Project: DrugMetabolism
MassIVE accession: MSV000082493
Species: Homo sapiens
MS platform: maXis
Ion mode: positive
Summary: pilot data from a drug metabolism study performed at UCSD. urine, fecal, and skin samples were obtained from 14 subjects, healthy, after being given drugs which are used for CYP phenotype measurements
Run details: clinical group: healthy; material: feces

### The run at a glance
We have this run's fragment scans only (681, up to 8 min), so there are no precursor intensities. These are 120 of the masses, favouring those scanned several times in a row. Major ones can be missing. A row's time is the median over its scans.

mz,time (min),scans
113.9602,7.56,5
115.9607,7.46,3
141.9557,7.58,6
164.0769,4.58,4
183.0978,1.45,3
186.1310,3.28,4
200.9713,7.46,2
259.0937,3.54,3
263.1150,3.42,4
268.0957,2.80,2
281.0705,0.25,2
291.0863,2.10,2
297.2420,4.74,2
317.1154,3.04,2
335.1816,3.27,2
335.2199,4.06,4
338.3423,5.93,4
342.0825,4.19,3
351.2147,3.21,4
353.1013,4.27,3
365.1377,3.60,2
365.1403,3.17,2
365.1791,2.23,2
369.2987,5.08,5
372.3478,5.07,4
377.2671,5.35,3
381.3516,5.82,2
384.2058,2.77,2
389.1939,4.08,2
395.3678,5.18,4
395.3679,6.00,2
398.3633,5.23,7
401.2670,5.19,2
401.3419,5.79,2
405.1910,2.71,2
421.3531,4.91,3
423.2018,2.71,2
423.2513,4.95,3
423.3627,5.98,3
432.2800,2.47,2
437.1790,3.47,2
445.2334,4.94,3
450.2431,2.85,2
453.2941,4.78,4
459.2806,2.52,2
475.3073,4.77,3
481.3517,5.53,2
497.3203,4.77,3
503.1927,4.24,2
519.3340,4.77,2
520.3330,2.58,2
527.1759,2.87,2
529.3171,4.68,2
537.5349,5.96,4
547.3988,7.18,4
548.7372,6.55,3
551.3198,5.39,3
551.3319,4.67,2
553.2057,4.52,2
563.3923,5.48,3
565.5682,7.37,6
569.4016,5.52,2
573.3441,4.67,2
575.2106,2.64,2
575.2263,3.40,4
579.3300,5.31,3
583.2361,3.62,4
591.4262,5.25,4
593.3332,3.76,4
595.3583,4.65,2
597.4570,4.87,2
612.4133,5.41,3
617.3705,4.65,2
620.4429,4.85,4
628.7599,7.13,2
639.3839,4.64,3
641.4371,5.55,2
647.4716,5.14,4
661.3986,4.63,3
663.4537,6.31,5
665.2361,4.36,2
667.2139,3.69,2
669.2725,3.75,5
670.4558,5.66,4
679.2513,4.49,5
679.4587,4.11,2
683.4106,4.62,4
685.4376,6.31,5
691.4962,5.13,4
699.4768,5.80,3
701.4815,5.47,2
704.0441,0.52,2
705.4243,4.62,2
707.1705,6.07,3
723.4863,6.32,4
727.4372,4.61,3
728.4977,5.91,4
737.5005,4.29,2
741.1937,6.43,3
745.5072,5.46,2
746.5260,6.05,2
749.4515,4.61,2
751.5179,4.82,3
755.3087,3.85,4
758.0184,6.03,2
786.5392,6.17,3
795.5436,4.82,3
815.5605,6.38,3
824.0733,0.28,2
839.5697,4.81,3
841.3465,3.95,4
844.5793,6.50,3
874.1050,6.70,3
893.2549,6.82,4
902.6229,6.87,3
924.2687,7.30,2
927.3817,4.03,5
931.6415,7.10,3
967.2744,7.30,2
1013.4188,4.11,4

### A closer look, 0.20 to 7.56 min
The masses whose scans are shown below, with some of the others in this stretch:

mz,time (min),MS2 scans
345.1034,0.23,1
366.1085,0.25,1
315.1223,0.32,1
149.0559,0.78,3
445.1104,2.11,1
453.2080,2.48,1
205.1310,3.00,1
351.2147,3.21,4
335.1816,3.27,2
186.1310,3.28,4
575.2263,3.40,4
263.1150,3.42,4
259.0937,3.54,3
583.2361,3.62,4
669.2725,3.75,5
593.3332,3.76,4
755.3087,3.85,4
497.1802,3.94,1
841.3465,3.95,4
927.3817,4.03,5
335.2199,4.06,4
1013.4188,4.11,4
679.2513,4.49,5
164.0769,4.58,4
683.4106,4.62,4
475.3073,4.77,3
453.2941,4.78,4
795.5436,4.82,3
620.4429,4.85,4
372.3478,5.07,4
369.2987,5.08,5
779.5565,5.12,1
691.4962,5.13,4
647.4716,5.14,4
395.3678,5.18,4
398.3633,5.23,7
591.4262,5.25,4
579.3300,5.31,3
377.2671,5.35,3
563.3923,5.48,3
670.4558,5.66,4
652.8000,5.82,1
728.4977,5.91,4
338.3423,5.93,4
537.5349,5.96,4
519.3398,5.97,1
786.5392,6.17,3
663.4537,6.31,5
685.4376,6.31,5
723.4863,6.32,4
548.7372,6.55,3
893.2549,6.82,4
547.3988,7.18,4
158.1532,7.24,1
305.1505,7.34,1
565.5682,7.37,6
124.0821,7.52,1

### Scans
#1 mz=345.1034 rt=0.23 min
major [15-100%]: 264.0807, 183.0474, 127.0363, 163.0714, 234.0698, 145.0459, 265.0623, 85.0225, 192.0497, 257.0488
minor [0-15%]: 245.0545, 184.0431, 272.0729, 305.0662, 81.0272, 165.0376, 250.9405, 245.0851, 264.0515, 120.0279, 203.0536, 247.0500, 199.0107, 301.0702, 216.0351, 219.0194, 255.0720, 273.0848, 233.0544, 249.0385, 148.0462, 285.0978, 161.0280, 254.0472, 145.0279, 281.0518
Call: Mass differences fit C6H10O5 to 183.0474, C6H12O6 to 165.0376.

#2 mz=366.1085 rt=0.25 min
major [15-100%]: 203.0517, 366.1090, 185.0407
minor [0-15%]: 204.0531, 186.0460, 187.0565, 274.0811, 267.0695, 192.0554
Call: Ranked ion formulas (unconfirmed): C19H16N3O5+, score 0.28.

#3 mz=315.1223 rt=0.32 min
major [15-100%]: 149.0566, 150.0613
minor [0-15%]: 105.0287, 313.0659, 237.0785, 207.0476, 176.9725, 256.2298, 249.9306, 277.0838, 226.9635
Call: Best ion formula, uncertain: C18H19O5+. A better scan would help confirm this. Some main peaks are unassigned, so the spectrum may be mixed.

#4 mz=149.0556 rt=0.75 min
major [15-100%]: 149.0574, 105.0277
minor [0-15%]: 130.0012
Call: Best ion formula, uncertain: C7H10NaO2+. A better scan would help confirm this.

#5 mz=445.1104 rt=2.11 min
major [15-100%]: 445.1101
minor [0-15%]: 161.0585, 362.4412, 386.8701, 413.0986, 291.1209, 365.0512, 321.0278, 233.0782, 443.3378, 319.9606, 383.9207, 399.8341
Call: Best ion formula, uncertain: C20H22NaO10+. This ion alone may not settle the call.

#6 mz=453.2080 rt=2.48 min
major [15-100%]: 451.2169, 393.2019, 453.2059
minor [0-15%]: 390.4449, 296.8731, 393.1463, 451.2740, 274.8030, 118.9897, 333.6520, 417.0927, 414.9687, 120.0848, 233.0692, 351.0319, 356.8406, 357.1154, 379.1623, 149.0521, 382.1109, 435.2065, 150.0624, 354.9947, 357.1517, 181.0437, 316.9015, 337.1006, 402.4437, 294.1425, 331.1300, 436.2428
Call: Best ion formula, uncertain: C18H38KO10+. This ion alone may not settle the call. Some main peaks are unassigned, so the spectrum may be mixed.

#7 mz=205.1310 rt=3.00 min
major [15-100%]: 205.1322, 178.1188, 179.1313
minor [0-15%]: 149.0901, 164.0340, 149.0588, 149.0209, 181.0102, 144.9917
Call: Ion formula C10H18N2NaO+; adduct and structure open. A better scan would help confirm this.

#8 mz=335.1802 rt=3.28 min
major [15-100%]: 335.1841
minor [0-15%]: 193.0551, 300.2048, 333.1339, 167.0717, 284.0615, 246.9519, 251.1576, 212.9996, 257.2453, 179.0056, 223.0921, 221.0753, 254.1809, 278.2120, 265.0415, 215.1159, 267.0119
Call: Best ion formula, uncertain: C17H28NaO5+. This ion alone may not settle the call.

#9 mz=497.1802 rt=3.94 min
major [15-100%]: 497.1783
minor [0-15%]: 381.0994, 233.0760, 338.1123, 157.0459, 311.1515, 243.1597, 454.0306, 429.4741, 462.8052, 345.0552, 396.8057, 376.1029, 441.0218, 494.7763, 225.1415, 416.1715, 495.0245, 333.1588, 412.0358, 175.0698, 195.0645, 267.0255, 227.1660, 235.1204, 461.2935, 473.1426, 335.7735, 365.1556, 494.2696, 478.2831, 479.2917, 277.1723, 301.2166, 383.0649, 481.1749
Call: Ion formula C25H30NaO9+; adduct and structure open. A better scan would help confirm this.

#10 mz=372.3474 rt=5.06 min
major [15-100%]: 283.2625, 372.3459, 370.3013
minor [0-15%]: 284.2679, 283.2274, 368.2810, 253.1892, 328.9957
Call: [M]+ of C22H46NO3; a weak lead is 2-hexadecanoyloxyethyl-(2-hydroxyethyl)-dimethylazanium, CCCCCCCCCCCCCCCC(=O)OCC[N+](C)(C)CCO or something close to it.
Peak formulas, by exact mass:
283.2625 C18H35O2+ loss of C4H11NO
372.3459 C22H46NO3+ precursor

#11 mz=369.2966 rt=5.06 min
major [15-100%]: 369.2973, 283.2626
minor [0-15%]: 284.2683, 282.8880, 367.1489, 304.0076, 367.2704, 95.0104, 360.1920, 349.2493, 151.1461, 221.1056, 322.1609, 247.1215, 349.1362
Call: Best ion formula, uncertain: C22H41O4+. A better scan would help confirm this.
Peak formulas, by exact mass:
151.1461 C11H19+
283.2626 C18H35O2+ loss of C4H6O2
369.2973 C22H41O4+ precursor

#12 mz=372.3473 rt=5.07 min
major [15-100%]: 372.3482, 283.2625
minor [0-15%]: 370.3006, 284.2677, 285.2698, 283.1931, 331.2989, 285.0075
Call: [M]+ of C22H46NO3; a weak lead is 2-hexadecanoyloxyethyl-(2-hydroxyethyl)-dimethylazanium, CCCCCCCCCCCCCCCC(=O)OCC[N+](C)(C)CCO or something close to it.
Peak formulas, by exact mass:
283.2625 C18H35O2+ loss of C4H11NO
372.3482 C22H46NO3+ precursor

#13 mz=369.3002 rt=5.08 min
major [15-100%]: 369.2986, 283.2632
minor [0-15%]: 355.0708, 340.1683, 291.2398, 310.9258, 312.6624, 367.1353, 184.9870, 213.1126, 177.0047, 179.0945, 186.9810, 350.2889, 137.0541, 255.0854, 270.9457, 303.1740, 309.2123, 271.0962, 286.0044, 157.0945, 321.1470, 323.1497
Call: Best ion formula, uncertain: C22H41O4+. A better scan would help confirm this.
Peak formulas, by exact mass:
213.1126 C11H17O4+
283.2632 C18H35O2+ loss of C4H6O2
369.2986 C22H41O4+ precursor

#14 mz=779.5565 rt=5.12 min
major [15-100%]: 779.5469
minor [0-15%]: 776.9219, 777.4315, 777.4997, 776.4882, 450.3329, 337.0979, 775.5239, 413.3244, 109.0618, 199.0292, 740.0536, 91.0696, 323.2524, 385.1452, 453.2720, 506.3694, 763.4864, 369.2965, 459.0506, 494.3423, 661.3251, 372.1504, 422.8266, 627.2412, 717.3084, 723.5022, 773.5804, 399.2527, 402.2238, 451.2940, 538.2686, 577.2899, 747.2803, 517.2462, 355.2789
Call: Best ion formula, uncertain: C39H80NaO13+. This ion alone may not settle the call.

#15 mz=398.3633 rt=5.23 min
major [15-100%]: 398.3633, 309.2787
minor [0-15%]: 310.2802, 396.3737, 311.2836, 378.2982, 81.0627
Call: Best ion formula, uncertain: C24H48NO3+. A better scan would help confirm this.
Peak formulas, by exact mass:
309.2787 C20H37O2+ loss of C4H11NO
398.3633 C24H48NO3+ precursor

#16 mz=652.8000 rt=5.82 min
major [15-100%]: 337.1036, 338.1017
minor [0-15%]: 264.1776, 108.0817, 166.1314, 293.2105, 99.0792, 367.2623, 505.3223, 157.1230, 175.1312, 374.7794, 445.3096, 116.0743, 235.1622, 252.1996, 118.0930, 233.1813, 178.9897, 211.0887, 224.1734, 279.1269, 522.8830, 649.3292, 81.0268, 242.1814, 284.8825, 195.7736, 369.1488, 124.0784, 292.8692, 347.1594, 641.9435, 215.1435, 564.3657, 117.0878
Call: Low-mass fragments fit 157.1230 C9H17O2+, 108.0817 C7H10N+.

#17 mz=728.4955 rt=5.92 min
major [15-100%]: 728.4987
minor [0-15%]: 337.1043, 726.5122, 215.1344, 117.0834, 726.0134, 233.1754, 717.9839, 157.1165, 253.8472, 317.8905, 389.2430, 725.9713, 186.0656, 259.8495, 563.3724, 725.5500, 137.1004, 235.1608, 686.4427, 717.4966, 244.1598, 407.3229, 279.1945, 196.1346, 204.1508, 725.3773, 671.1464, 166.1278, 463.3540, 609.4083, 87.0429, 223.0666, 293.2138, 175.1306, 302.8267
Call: Mass differences fit C3H6 to 686.4427. Low-mass fragments fit 87.0429 C4H7O2+.

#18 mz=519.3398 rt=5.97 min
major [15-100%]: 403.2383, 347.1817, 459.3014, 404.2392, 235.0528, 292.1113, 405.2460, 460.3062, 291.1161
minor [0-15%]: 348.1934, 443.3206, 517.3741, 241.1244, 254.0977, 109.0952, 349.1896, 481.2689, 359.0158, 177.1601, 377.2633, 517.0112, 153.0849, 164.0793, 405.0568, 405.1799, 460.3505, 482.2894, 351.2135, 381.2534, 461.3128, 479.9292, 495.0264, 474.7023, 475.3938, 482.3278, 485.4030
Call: Best ion formula, uncertain: C30H49NO4P+. The selected precursor is its M+1 isotope peak.

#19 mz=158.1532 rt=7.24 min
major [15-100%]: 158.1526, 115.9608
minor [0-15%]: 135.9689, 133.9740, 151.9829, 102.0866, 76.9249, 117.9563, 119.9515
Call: Reads as inorganic or metal-containing ion.

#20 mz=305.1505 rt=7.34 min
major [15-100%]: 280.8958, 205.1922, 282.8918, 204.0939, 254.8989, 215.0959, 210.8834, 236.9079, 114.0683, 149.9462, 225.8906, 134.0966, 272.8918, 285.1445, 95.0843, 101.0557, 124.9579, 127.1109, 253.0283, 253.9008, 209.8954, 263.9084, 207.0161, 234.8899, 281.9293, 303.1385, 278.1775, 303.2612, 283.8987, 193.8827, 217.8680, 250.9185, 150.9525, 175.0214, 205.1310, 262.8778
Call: Mass differences fit HF to 285.1445. Low-mass fragments fit 134.0966 C9H12N+.

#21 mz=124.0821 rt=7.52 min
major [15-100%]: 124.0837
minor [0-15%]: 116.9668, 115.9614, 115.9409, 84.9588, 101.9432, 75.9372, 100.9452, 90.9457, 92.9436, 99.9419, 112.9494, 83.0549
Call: Reads as inorganic or metal-containing ion.

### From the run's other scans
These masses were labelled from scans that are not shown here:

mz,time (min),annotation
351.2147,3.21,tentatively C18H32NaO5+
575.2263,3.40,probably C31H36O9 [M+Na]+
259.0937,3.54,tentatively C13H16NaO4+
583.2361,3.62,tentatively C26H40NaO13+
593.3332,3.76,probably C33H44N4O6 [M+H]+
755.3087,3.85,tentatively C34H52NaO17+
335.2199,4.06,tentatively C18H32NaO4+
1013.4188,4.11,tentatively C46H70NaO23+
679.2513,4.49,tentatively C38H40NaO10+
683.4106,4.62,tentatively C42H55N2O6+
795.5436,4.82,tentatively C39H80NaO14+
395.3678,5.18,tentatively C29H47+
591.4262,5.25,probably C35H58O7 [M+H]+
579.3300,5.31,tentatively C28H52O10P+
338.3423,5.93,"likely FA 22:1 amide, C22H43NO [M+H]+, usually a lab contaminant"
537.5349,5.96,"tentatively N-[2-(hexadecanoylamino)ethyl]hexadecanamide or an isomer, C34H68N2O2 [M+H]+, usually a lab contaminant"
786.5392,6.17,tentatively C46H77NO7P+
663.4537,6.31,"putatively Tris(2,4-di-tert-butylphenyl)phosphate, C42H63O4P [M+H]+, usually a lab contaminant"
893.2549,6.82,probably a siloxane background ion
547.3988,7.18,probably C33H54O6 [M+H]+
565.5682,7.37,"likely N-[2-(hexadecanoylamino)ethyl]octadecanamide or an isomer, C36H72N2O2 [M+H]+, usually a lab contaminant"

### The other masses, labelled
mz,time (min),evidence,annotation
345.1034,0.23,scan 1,unlabelled
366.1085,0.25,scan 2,unlabelled
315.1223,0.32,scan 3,tentatively C18H19O5+ (the spectrum may be mixed)
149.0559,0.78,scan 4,tentatively C7H10NaO2+
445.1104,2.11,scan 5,tentatively C20H22NaO10+
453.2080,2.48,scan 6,tentatively C18H38KO10+ (the spectrum may be mixed)
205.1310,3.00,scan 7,probably C10H18N2NaO+
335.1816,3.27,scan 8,tentatively C17H28NaO5+
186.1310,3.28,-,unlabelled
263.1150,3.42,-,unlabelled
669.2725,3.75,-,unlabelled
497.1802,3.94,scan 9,probably C25H30NaO9+
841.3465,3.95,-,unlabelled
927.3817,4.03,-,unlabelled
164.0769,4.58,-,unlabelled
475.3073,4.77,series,"probably an ethoxylated polymer, one of a series with steps of C2H4O"
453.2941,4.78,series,"probably an ethoxylated polymer, one of a series with steps of C2H4O"
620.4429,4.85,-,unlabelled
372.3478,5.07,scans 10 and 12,"tentatively 2-hexadecanoyloxyethyl-(2-hydroxyethyl)-dimethylazanium or an isomer, C22H46NO3 [M]+"
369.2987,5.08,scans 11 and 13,tentatively C22H41O4+
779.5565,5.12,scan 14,tentatively C39H80NaO13+
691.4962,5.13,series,"probably an ethoxylated polymer, one of a series with steps of C2H4O"
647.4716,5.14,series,"probably an ethoxylated polymer, one of a series with steps of C2H4O"
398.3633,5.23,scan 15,tentatively C24H48NO3+
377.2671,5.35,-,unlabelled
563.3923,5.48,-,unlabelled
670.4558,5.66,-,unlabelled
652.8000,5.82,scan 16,unlabelled
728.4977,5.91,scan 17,unlabelled
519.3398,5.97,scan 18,perhaps an isotope peak of C30H49NO4P+
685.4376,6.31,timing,"probably [M+Na]+ of the molecule that gives 663.4537 (putatively Tris(2,4-di-tert-butylphenyl)phosphate), usually a lab contaminant"
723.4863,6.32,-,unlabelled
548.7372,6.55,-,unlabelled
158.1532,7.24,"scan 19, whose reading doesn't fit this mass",unlabelled
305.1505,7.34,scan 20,unlabelled
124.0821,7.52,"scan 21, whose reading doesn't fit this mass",unlabelled

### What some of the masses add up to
- At 6.31 min, 2 masses probably come from one molecule, putatively Tris(2,4-di-tert-butylphenyl)phosphate (C42H63O4P), usually a lab contaminant: 663.4537 [M+H]+ and 685.4376 [M+Na]+.